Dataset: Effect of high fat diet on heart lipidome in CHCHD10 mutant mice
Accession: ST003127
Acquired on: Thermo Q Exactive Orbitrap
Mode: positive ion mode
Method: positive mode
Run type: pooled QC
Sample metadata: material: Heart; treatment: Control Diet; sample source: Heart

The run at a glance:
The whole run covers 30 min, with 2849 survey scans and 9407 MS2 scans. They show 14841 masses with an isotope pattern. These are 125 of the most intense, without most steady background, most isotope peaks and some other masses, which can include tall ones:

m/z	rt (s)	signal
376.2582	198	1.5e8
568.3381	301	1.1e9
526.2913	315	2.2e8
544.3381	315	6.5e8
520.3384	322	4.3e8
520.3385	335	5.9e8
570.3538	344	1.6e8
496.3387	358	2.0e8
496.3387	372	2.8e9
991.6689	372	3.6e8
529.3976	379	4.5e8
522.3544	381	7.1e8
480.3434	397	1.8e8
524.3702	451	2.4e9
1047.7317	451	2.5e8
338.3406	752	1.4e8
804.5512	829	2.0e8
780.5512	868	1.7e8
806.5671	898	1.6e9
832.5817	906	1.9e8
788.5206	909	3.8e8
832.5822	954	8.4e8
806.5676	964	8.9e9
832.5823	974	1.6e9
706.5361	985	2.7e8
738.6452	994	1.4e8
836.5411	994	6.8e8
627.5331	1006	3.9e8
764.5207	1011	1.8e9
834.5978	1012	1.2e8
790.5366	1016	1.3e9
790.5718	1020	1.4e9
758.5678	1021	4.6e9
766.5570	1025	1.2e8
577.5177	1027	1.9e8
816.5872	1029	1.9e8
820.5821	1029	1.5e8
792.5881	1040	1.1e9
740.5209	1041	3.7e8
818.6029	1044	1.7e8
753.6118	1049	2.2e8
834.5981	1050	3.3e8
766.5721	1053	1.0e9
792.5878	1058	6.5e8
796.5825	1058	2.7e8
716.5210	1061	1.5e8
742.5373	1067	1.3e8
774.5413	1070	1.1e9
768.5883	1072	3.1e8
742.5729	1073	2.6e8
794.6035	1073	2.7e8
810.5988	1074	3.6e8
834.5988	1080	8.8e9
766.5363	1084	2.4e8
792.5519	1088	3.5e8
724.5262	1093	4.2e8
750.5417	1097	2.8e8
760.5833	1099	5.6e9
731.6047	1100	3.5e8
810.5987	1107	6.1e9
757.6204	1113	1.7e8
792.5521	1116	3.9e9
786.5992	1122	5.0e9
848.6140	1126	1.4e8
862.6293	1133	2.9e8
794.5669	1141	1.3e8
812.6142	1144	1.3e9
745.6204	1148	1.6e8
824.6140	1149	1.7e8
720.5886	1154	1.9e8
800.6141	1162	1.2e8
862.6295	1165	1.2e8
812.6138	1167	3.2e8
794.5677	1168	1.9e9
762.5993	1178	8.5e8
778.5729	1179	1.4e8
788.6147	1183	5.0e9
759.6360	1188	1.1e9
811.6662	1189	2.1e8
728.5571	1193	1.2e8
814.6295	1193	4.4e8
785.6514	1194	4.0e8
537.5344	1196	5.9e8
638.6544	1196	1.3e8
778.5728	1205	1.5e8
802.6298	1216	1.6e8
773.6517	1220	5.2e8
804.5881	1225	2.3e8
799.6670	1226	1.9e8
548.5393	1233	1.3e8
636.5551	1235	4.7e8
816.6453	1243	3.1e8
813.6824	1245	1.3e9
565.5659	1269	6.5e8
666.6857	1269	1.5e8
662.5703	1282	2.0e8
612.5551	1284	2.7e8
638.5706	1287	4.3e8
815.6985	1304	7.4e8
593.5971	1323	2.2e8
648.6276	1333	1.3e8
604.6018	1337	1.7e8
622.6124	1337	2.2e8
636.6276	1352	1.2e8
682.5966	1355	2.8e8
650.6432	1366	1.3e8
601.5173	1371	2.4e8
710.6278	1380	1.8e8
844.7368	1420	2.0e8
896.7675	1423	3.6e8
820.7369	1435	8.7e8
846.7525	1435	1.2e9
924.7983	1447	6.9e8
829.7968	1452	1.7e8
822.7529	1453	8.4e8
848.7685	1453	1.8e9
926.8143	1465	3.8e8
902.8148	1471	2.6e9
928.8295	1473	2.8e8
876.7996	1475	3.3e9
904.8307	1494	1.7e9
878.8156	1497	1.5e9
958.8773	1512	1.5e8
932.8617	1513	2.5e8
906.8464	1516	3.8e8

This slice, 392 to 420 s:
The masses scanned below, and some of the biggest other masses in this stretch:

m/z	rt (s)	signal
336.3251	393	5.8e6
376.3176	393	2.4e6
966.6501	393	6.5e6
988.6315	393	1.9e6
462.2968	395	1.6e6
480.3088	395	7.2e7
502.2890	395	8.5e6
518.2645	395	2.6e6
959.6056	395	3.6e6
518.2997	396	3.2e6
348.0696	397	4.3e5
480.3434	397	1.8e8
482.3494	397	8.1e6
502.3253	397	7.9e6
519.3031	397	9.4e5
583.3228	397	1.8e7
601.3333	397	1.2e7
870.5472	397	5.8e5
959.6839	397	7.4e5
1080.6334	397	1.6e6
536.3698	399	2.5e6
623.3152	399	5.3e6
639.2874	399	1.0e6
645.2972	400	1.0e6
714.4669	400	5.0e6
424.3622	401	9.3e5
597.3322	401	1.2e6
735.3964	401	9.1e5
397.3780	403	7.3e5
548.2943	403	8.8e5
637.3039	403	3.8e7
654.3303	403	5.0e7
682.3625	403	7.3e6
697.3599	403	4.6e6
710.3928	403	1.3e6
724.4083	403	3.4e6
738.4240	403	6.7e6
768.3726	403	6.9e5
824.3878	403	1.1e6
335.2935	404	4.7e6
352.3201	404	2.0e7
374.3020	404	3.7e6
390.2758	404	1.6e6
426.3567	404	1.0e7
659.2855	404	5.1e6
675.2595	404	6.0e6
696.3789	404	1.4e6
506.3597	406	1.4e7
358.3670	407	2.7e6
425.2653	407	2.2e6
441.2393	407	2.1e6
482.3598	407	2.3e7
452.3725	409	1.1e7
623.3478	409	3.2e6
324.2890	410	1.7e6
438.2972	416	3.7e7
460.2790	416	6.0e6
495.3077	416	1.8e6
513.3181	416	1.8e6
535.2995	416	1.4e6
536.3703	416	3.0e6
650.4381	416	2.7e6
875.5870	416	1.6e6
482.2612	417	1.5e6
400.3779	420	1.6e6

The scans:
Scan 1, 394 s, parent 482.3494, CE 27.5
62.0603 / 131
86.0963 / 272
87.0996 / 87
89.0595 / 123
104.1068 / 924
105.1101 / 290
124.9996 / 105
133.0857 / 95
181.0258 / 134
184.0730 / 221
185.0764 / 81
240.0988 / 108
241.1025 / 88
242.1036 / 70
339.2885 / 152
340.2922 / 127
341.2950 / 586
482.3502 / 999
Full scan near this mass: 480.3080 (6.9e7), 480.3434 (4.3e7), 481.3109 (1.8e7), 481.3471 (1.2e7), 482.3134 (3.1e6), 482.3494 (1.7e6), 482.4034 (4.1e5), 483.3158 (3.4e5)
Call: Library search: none. Formula: undetermined. Low-mass fragments fit 133.0857 C6H13O3+, 104.1068 C5H14NO+, 89.0595 C4H9O2+, 86.0963 C5H12N+, 62.0603 C2H8NO+. Possible markers: 104.1068 (choline). The spectrum may be mixed.

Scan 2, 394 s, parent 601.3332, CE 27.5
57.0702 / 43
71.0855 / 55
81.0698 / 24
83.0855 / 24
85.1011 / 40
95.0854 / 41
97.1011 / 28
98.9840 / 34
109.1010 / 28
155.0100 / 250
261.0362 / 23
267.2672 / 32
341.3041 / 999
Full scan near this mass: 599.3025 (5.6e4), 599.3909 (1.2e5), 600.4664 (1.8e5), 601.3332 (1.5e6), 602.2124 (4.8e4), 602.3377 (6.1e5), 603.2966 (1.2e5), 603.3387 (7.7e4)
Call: Probably LPI 18:0, C27H53O12P, as [M+H]+.
Annotated peaks:
  m/z 341.3041 C21H41O3+
  m/z 155.0100 C3H8O5P+
  m/z 95.0854 C7H11+
  m/z 85.1011 C6H13+
  m/z 71.0855 C5H11+
  m/z 57.0702 C4H9+

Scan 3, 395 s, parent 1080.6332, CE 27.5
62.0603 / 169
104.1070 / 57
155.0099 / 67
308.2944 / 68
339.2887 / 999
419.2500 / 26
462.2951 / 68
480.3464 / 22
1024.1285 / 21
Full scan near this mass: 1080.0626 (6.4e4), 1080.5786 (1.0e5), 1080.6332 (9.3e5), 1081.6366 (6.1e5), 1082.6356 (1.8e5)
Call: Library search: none. Formula: undetermined. Low-mass fragments fit 104.1070 C5H14NO+, 62.0603 C2H8NO+.

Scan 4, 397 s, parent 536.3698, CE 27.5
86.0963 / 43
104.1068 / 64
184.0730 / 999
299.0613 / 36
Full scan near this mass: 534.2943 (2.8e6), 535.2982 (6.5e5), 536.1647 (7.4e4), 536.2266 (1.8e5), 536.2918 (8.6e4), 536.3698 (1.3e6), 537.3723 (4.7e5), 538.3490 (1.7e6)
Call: Lipid: LPC 19:1 (C27H54NO7P, [M+H]+).
Annotated peaks:
  m/z 104.1068 C5H14NO+
  m/z 86.0963 C5H12N+

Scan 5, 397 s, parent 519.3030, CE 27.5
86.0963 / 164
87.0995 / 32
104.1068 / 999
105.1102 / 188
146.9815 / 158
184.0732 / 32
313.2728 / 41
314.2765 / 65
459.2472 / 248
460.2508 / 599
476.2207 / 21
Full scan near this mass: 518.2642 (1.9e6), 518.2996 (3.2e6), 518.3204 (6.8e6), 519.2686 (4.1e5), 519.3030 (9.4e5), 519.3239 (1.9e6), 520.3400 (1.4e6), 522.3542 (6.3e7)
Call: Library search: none. Formula: undetermined. Low-mass fragments fit 104.1068 C5H14NO+, 86.0963 C5H12N+. Possible markers: 104.1068 (choline). The spectrum may be mixed.

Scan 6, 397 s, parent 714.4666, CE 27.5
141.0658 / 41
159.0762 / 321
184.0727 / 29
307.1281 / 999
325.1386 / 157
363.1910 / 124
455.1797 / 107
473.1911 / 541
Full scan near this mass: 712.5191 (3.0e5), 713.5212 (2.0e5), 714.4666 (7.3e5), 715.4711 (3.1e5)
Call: Likely Antioxidant 697, CC(C)(C)c1cc(CCC(=O)OCCNC(=O)C(=O)NCCOC(=O)CCc2cc(C(C)(C)C)c(O)c(C(C)(C)C)c2)cc(C(C)(C)C)c1O (C40H60N2O8, [M+NH4]+). Class: Carboxylic acids and derivatives.
Possible structures for C40H60N2O8 [M+NH4]+ (probability):
  Antioxidant 697, CC(C)(C)c1cc(CCC(=O)OCCNC(=O)C(=O)NCCOC(=O)CCc2cc(C(C)(C)C)c(O)c(C(C)(C)C)c2)cc(C(C)(C)C)c1O, p=0.84
  something else, p=0.16
Annotated peaks:
  m/z 473.1911 C24H29N2O8+
  m/z 363.1910 C19H27N2O5+
  m/z 325.1386 C15H21N2O6+
  m/z 307.1281 C15H19N2O5+
  m/z 159.0762 C6H11N2O3+
  m/z 141.0658 C6H9N2O2+

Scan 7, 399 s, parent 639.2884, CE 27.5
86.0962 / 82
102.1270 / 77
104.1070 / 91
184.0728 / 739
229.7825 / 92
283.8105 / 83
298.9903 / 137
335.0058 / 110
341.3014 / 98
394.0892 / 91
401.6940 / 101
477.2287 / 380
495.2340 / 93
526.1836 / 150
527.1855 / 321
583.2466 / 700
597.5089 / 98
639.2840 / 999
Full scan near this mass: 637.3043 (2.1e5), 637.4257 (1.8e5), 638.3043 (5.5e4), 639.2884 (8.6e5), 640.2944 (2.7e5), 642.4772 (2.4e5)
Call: Appears at about the same time as scan 2, and the two masses fit one molecule, C27H53O12P, as [M+H]+ there and [M+K]+ here. Going by this scan only: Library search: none. Formula: undetermined. Low-mass fragments fit 104.1070 C5H14NO+, 102.1270 C6H16N+, 86.0962 C5H12N+.

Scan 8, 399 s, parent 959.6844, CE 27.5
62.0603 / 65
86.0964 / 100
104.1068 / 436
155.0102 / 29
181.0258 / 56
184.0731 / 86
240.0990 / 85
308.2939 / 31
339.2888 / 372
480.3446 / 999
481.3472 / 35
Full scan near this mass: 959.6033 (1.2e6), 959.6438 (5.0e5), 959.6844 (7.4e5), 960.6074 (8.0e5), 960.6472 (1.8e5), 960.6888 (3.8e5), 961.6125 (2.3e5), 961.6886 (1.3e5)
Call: Tentative composition C48H101N2O12P2+. The spectrum may be mixed.
Annotated peaks:
  m/z 480.3446 C24H51NO6P+
  m/z 339.2888 C21H39O3+
  m/z 240.0990 C8H19NO5P+
  m/z 181.0258 C5H10O5P+
  m/z 104.1068 C5H14NO+
  m/z 86.0964 C5H12N+
  m/z 62.0603 C2H8NO+

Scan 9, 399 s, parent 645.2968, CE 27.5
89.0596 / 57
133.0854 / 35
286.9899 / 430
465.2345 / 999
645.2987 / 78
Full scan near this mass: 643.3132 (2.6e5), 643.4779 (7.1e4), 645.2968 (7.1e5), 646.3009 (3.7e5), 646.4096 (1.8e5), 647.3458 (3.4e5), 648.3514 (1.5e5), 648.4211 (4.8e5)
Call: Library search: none. Formula: undetermined. Precursor loses C6H12O6 to 465.2345. Low-mass fragments fit 89.0596 C4H9O2+.

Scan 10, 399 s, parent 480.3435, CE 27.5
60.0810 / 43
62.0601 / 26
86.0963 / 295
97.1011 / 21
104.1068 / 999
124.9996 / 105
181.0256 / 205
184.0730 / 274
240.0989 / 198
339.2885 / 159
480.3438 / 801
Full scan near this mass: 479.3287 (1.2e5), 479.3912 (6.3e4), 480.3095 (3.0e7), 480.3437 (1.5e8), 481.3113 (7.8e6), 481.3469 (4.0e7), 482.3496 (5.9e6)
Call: Composition C24H51NO6P+; not identified further. Class: Glycerophospholipids.
Annotated peaks:
  m/z 480.3438 C24H51NO6P+ precursor
  m/z 339.2885 C21H39O3+
  m/z 240.0989 C8H19NO5P+
  m/z 181.0256 C5H10O5P+
  m/z 124.9996 C2H6O4P+
  m/z 104.1068 C5H14NO+
  m/z 86.0963 C5H12N+
  m/z 60.0810 C3H10N+

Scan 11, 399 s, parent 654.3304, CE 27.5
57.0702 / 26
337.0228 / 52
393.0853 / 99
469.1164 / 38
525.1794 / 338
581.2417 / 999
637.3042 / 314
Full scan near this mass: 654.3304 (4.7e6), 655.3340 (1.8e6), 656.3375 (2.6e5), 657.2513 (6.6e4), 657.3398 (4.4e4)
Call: [M+NH4]+ of C33H50O8P2; best candidate, uncertain: CC(C)(C)c1ccc(OP2(=O)OCC3(CO2)COP(=O)(Oc2ccc(C(C)(C)C)cc2C(C)(C)C)OC3)c(C(C)(C)C)c1. Class: Organic phosphoric acids and derivatives.
Possible structures for C33H50O8P2 [M+NH4]+ (probability):
  CC(C)(C)c1ccc(OP2(=O)OCC3(CO2)COP(=O)(Oc2ccc(C(C)(C)C)cc2C(C)(C)C)OC3)c(C(C)(C)C)c1, p=0.66
  something else, p=0.34
Annotated peaks:
  m/z 637.3042 C33H51O8P2+ (loss of NH3)
  m/z 581.2417 C29H43O8P2+ (loss of C4H11N)
  m/z 525.1794 C25H35O8P2+
  m/z 393.0853 C15H23O8P2+
  m/z 337.0228 C11H15O8P2+

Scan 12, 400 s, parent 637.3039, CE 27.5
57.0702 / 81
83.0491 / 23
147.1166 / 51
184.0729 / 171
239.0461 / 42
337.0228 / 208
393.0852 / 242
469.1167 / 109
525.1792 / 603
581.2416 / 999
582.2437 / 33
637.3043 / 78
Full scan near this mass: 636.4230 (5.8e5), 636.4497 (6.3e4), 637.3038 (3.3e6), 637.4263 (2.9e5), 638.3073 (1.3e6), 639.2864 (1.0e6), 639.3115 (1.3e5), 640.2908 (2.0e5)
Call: Appears at about the same time as scan 11, and together they fit one molecule, C33H50O8P2, as [M+NH4]+ there and [M+H]+ here. [M+H]+ of C33H50O8P2; best candidate, uncertain: CC(C)(C)c1ccc(OP2(=O)OCC3(CO2)COP(=O)(Oc2ccc(C(C)(C)C)cc2C(C)(C)C)OC3)c(C(C)(C)C)c1. Class: Organic phosphoric acids and derivatives.
Possible structures for C33H50O8P2 [M+H]+ (probability):
  CC(C)(C)c1ccc(OP2(=O)OCC3(CO2)COP(=O)(Oc2ccc(C(C)(C)C)cc2C(C)(C)C)OC3)c(C(C)(C)C)c1, p=0.65
  something else, p=0.35
Annotated peaks:
  m/z 637.3043 C33H51O8P2+ precursor
  m/z 581.2416 C29H43O8P2+ (loss of C4H8)
  m/z 525.1792 C25H35O8P2+
  m/z 469.1167 C21H27O8P2+
  m/z 393.0852 C15H23O8P2+
  m/z 337.0228 C11H15O8P2+
  m/z 239.0461 C11H12O4P+
  m/z 147.1166 C11H15+
  m/z 57.0702 C4H9+

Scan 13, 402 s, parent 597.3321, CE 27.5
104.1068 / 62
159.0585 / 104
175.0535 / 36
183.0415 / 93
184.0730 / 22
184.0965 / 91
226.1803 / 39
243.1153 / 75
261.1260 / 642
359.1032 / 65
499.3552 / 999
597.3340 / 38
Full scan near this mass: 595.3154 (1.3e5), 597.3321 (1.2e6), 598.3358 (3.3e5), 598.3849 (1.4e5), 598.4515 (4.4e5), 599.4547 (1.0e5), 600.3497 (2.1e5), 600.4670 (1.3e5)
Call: Tentatively hexadecanoyl-4'-phosphopantetheine, CCCCCCCCCCCCCCCC(=O)SCCNC(=O)CCNC(=O)C(O)C(C)(C)COP(=O)(O)O or a related isomer (C27H53N2O8PS, [M+H]+).
Annotated peaks:
  m/z 597.3340 C27H54N2O8PS+ precursor
  m/z 499.3552 C27H51N2O4S+ (loss of H3PO4)
  m/z 359.1032 C11H24N2O7PS+
  m/z 261.1260 C11H21N2O3S+
  m/z 243.1153 C11H19N2O2S+
  m/z 184.0965 C9H14NO3+
  m/z 183.0415 C5H12O5P+
  m/z 159.0585 C6H11N2OS+
  m/z 104.1068 C5H14NO+

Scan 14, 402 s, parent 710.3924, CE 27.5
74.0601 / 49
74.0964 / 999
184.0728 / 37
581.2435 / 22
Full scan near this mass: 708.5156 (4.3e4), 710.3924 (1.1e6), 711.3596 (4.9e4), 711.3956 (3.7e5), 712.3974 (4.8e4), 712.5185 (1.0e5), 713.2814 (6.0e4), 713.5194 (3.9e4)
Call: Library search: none. Ranked ion formulas (unconfirmed): C37H62NO8P2+ 0.55; C33H60NO15+ 0.14. Top candidate: [M+H]+ of C37H61NO8P2. If C37H62NO8P2+: assigned ions: 74.0964 C4H12N+, 74.0601 C3H8NO+.

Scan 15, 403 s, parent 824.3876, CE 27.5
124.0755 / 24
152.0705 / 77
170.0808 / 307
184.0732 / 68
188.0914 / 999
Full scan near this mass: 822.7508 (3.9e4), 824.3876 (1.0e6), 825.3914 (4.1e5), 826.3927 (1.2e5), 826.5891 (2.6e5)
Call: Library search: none. Formula: undetermined. Low-mass fragments fit 170.0808 C8H12NO3+, 152.0705 C8H10NO2+.

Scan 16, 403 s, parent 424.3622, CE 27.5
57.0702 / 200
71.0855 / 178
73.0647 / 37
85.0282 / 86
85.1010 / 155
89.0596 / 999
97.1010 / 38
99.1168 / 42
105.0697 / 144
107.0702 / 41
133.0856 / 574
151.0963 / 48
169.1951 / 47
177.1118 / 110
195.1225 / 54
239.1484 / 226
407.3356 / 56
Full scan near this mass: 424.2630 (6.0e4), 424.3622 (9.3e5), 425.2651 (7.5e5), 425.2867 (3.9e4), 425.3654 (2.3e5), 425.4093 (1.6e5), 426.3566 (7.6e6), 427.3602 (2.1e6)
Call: Tentatively Laureth-5, CCCCCCCCCCCCOCCOCCOCCOCCOCCO or a related isomer (C22H46O6, [M+NH4]+). Class: Organooxygen compounds.
Annotated peaks:
  m/z 407.3356 C22H47O6+ (loss of NH3)
  m/z 239.1484 C10H23O6+
  m/z 195.1225 C8H19O5+
  m/z 169.1951 C12H25+
  m/z 151.0963 C6H15O4+
  m/z 107.0702 C4H11O3+
  m/z 105.0697 C8H9+
  m/z 99.1168 C7H15+
  m/z 85.1010 C6H13+
  m/z 85.0282 C4H5O2+
  m/z 71.0855 C5H11+
  m/z 57.0702 C4H9+

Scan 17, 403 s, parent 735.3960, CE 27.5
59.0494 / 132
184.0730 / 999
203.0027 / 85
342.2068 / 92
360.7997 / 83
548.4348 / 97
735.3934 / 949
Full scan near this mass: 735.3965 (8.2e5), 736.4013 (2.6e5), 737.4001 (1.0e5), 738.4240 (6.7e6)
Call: Comes out with scan 6, and together they fit one molecule, C40H60N2O8, as [M+NH4]+ there and [M+K]+ here. From this scan alone: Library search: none. Ranked ion formulas (unconfirmed): C43H56N2NaO7+ 0.25. Low-mass fragments fit 59.0494 C3H7O+.

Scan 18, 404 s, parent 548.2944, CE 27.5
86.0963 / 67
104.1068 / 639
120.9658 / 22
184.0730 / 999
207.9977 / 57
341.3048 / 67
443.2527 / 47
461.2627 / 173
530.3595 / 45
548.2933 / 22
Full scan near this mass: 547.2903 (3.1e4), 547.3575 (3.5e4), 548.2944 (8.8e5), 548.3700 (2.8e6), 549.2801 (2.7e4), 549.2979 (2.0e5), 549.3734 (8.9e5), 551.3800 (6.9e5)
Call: Tentative composition C24H48NNaO9P+. This ion alone may not settle the call. The spectrum may be mixed.
Annotated peaks:
  m/z 548.2933 C24H48NNaO9P+ precursor
  m/z 461.2627 C21H43NaO7P+ (loss of C3H5NO2)
  m/z 443.2527 C21H41NaO6P+
  m/z 341.3048 C21H41O3+
  m/z 207.9977 C3H8NNaO6P+
  m/z 104.1068 C5H14NO+
  m/z 86.0963 C5H12N+

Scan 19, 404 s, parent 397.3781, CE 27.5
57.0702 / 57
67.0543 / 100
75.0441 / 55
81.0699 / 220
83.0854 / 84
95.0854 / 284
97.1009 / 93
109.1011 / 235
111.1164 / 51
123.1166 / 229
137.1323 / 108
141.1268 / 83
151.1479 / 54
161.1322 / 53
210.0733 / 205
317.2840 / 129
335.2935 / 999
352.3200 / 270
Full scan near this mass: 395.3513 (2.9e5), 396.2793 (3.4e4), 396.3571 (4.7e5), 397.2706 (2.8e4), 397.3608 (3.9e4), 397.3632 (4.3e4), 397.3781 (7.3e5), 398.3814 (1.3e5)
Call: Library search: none. Ranked ion formulas (unconfirmed): C24H49N2O2+ 0.56. Top candidate: [M+H]+ of C24H48N2O2. If C24H49N2O2+: fragment formulas: 352.3200 C22H42NO2+, 161.1322 C12H17+, 151.1479 C11H19+, 141.1268 C9H17O+, 137.1323 C10H17+, 123.1166 C9H15+, 111.1164 C8H15+, 109.1011 C8H13+, 97.1009 C7H13+, 95.0854 C7H11+, 83.0854 C6H11+, 81.0699 C6H9+, 75.0441 C3H7O2+, 67.0543 C5H7+, 57.0702 C4H9+. Precursor loses C2H7N to 352.3200.

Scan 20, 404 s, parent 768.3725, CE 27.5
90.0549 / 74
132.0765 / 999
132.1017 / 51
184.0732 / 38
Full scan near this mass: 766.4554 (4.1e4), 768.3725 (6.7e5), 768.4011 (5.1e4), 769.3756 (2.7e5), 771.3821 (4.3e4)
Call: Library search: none. Formula: undetermined. Low-mass fragments fit 132.1017 C6H14NO2+, 90.0549 C3H8NO2+.

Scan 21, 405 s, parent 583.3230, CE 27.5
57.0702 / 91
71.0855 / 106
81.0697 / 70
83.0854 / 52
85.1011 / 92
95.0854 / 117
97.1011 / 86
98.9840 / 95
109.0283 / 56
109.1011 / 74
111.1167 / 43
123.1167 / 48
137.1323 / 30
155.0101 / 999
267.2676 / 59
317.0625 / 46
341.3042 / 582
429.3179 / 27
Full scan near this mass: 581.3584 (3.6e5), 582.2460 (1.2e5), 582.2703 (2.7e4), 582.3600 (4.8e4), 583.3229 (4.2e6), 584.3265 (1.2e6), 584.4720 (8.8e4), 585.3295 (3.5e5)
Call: Probably LPI 18:0, C27H53O12P, as [M+H-H2O]+.
Annotated peaks:
  m/z 341.3042 C21H41O3+
  m/z 317.0625 C9H18O10P+
  m/z 267.2676 C18H35O+
  m/z 155.0101 C3H8O5P+
  m/z 123.1167 C9H15+
  m/z 111.1167 C8H15+
  m/z 109.1011 C8H13+
  m/z 109.0283 C6H5O2+
  m/z 98.9840 H4O4P+
  m/z 97.1011 C7H13+
  m/z 95.0854 C7H11+
  m/z 85.1011 C6H13+
  m/z 83.0854 C6H11+
  m/z 81.0697 C6H9+
  m/z 71.0855 C5H11+
  m/z 57.0702 C4H9+

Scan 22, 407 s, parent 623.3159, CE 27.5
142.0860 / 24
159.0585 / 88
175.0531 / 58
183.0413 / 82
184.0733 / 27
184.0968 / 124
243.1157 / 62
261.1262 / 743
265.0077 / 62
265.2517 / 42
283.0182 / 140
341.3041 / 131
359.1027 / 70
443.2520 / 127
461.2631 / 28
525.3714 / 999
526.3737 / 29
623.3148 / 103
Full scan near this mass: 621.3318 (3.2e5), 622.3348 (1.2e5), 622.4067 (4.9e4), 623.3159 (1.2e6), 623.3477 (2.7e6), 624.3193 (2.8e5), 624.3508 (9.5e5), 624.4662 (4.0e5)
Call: This mass peaks at the same time as that of scan 2, and together they fit one molecule, C27H53O12P, as [M+H]+ there and [M+Na]+ here. So this ion is probably C27H53NaO12P+.
Annotated peaks:
  m/z 623.3148 C27H53NaO12P+ precursor
  m/z 443.2520 C21H41NaO6P+
  m/z 341.3041 C21H41O3+
  m/z 283.0182 C6H13NaO9P+
  m/z 265.2517 C18H33O+
  m/z 265.0077 C6H11NaO8P+
  m/z 261.1262 C19H17O+
  m/z 243.1157 C19H15+

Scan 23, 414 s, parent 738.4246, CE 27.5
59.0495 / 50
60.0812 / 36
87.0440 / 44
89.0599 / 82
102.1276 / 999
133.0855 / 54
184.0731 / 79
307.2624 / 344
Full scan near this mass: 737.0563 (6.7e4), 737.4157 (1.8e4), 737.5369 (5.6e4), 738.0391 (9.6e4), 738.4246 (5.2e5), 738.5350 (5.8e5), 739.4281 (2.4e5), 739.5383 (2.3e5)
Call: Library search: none. Ranked ion formulas (unconfirmed): C35H64NO15+ 0.79. If C35H64NO15+: fragments: 307.2624 C20H35O2+, 133.0855 C6H13O3+, 89.0599 C4H9O2+, 87.0440 C4H7O2+, 59.0495 C3H7O+. The spectrum may be mixed.

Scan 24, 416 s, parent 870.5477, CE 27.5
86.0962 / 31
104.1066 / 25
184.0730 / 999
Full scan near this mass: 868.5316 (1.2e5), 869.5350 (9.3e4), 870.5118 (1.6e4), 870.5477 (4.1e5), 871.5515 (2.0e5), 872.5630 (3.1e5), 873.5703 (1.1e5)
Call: Tentative composition C46H81NO12P+.
Possible structures (probability):
  CCCCCC(O)C=CC1C(=O)CC(O)C1CCCCCCC(=O)OC(COC(=O)CCCCCCCCc1oc(CCC)c(C)c1C)COP(=O)(O)OCC[N+](C)(C)C as [M+H]+, p=0.15
  CCCCCC(O)C=CC1C(=O)CC(O)C1CCCCCCC(=O)OCC(COP(=O)(O)OCC[N+](C)(C)C)OC(=O)CCCCCCCCc1oc(CCC)c(C)c1C as [M+H]+, p=0.08
  CCC=CCC(C=CC1C2CC(OO2)C1CC=CCCCC(=O)OC(COC(=O)CCCCCCCC=CCCCCCCCC)COP(=O)([O-])OCC[N+](C)(C)C)OO as [M+H]+, p=0.03
  something else, p=0.74

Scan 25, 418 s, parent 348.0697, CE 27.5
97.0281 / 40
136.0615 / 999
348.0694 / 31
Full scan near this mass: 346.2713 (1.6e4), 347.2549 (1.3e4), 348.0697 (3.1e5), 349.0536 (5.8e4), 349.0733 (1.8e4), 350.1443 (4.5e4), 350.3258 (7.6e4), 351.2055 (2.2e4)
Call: Tentatively adenosine 5'-monophosphate, Nc1ncnc2c1ncn2C1OC(COP(=O)(O)O)C(O)C1O or a related isomer (C10H14N5O7P, [M+H]+).
Possible structures for C10H14N5O7P [M+H]+ (probability):
  adenosine 5'-monophosphate, Nc1ncnc2c1ncn2C1OC(COP(=O)(O)O)C(O)C1O, p=0.48
  2'-Adenylic acid, Nc1ncnc2c1ncn2C1OC(CO)C(O)C1OP(=O)(O)O, p=0.06
  3'-AMP, Nc1ncnc2c1ncn2C1OC(CO)C(OP(=O)(O)O)C1O, p=0.04
  something else, p=0.42
Annotated peaks:
  m/z 348.0694 C10H15N5O7P+ precursor
  m/z 136.0615 C5H6N5+
  m/z 97.0281 C5H5O2+

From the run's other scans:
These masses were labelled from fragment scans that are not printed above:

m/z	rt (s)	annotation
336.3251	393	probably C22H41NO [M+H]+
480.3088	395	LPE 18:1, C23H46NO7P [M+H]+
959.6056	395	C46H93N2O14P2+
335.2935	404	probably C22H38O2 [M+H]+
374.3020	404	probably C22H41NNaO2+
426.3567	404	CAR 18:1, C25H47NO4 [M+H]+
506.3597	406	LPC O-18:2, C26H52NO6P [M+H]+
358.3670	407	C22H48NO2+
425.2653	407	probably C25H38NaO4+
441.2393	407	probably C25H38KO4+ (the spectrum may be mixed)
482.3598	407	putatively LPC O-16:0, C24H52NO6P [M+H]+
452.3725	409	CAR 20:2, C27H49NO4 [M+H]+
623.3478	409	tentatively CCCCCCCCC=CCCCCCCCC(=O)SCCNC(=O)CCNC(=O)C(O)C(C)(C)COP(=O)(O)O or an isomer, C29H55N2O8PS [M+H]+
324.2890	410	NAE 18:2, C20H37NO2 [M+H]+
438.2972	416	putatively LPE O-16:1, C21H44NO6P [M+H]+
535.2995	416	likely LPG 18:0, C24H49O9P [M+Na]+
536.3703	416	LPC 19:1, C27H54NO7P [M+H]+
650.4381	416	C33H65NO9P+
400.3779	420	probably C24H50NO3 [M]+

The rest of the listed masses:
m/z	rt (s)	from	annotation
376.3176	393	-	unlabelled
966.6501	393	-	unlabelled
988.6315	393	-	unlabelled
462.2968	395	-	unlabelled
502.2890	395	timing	probably [M+Na]+ of the molecule that gives 480.3088 (LPE 18:1)
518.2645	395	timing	probably [M+K]+ of the molecule that gives 480.3088 (LPE 18:1)
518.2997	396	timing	probably [M+K]+ of the molecule that gives 480.3434 (C24H50NO6P)
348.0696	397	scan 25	tentatively adenosine 5'-monophosphate or an isomer, C10H14N5O7P [M+H]+
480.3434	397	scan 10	C24H51NO6P+, which with 502.3253 and 518.2997 fits [M+H]+ of C24H50NO6P
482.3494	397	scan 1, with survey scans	probably an isotope peak of 480.3434
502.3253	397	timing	probably [M+Na]+ of the molecule that gives 480.3434 (C24H50NO6P)
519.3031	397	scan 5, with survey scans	probably an isotope peak of 518.2997
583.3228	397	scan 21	likely LPI 18:0, C27H53O12P [M+H-H2O]+
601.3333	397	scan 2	likely LPI 18:0, C27H53O12P [M+H]+
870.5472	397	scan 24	tentatively C46H81NO12P+
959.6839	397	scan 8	tentatively C48H101N2O12P2+ (the spectrum may be mixed)
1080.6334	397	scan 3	unlabelled
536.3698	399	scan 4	LPC 19:1, C27H54NO7P [M+H]+
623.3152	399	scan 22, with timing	probably [M+Na]+ of the molecule that gives 601.3333 (likely LPI 18:0)
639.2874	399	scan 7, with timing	probably [M+K]+ of the molecule that gives 601.3333 (likely LPI 18:0)
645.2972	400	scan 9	unlabelled
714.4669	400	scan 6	likely Antioxidant 697, C40H60N2O8 [M+NH4]+, usually a lab contaminant
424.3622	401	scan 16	tentatively Laureth-5 or an isomer, C22H46O6 [M+NH4]+, usually a lab contaminant
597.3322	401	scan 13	tentatively hexadecanoyl-4'-phosphopantetheine or an isomer, C27H53N2O8PS [M+H]+
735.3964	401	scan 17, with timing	probably [M+K]+ of the molecule that gives 714.4669 (likely Antioxidant 697), usually a lab contaminant
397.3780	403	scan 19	unlabelled
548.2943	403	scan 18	tentatively C24H48NNaO9P+ (the spectrum may be mixed)
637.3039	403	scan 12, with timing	probably [M+H]+ of the molecule that gives 654.3303 (C33H50O8P2), usually a lab contaminant
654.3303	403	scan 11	tentatively CC(C)(C)c1ccc(OP2(=O)OCC3(CO2)COP(=O)(Oc2ccc(C(C)(C)C)cc2C(C)(C)C)OC3)c(C(C)(C)C)c1, C33H50O8P2 [M+NH4]+, usually a lab contaminant
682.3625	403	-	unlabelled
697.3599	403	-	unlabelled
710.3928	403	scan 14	unlabelled
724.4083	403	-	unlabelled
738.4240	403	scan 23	unlabelled
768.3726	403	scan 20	unlabelled
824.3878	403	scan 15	unlabelled
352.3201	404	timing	probably [M+NH4]+ of the molecule that gives 335.2935 (C22H38O2)
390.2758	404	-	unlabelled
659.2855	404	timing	probably [M+Na]+ of the molecule that gives 654.3303 (C33H50O8P2), usually a lab contaminant
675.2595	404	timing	probably [M+K]+ of the molecule that gives 654.3303 (C33H50O8P2), usually a lab contaminant
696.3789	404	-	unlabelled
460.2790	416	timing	probably [M+Na]+ of the molecule that gives 438.2972 (putatively LPE O-16:1)
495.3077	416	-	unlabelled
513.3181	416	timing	probably [M+H]+ of the molecule that gives 535.2995 (likely LPG 18:0)
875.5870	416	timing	probably [2M+H]+ of the molecule that gives 438.2972 (putatively LPE O-16:1)
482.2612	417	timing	probably [M+2Na-H]+ of the molecule that gives 438.2972 (putatively LPE O-16:1)

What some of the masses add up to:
- At 395 s, 3 masses probably come from one molecule, LPE 18:1 (C23H46NO7P): 480.3088 [M+H]+, 502.2890 [M+Na]+ and 518.2645 [M+K]+.
- At 397 s, 3 masses probably come from one molecule, likely LPI 18:0 (C27H53O12P): 601.3333 [M+H]+, 623.3152 [M+Na]+ and 639.2874 [M+K]+.
- At 397 s, 3 masses probably come from one molecule, C24H50NO6P: 480.3434 [M+H]+, 502.3253 [M+Na]+ and 518.2997 [M+K]+.
- At 400 s, 2 masses probably come from one molecule, likely Antioxidant 697 (C40H60N2O8), usually a lab contaminant: 714.4669 [M+NH4]+ and 735.3964 [M+K]+.
- At 403 s, 4 masses probably come from one molecule, tentatively CC(C)(C)c1ccc(OP2(=O)OCC3(CO2)COP(=O)(Oc2ccc(C(C)(C)C)cc2C(C)(C)C)OC3)c(C(C)(C)C)c1 (C33H50O8P2), usually a lab contaminant: 654.3303 [M+NH4]+, 637.3039 [M+H]+, 659.2855 [M+Na]+ and 675.2595 [M+K]+.
- At 404 s, 2 masses probably come from one molecule, C22H38O2: 335.2935 [M+H]+ and 352.3201 [M+NH4]+.
- At 416 s, 4 masses probably come from one molecule, putatively LPE O-16:1 (C21H44NO6P): 438.2972 [M+H]+, 460.2790 [M+Na]+, 482.2612 [M+2Na-H]+ and 875.5870 [2M+H]+.
- At 416 s, 2 masses probably come from one molecule, likely LPG 18:0 (C24H49O9P): 535.2995 [M+Na]+ and 513.3181 [M+H]+.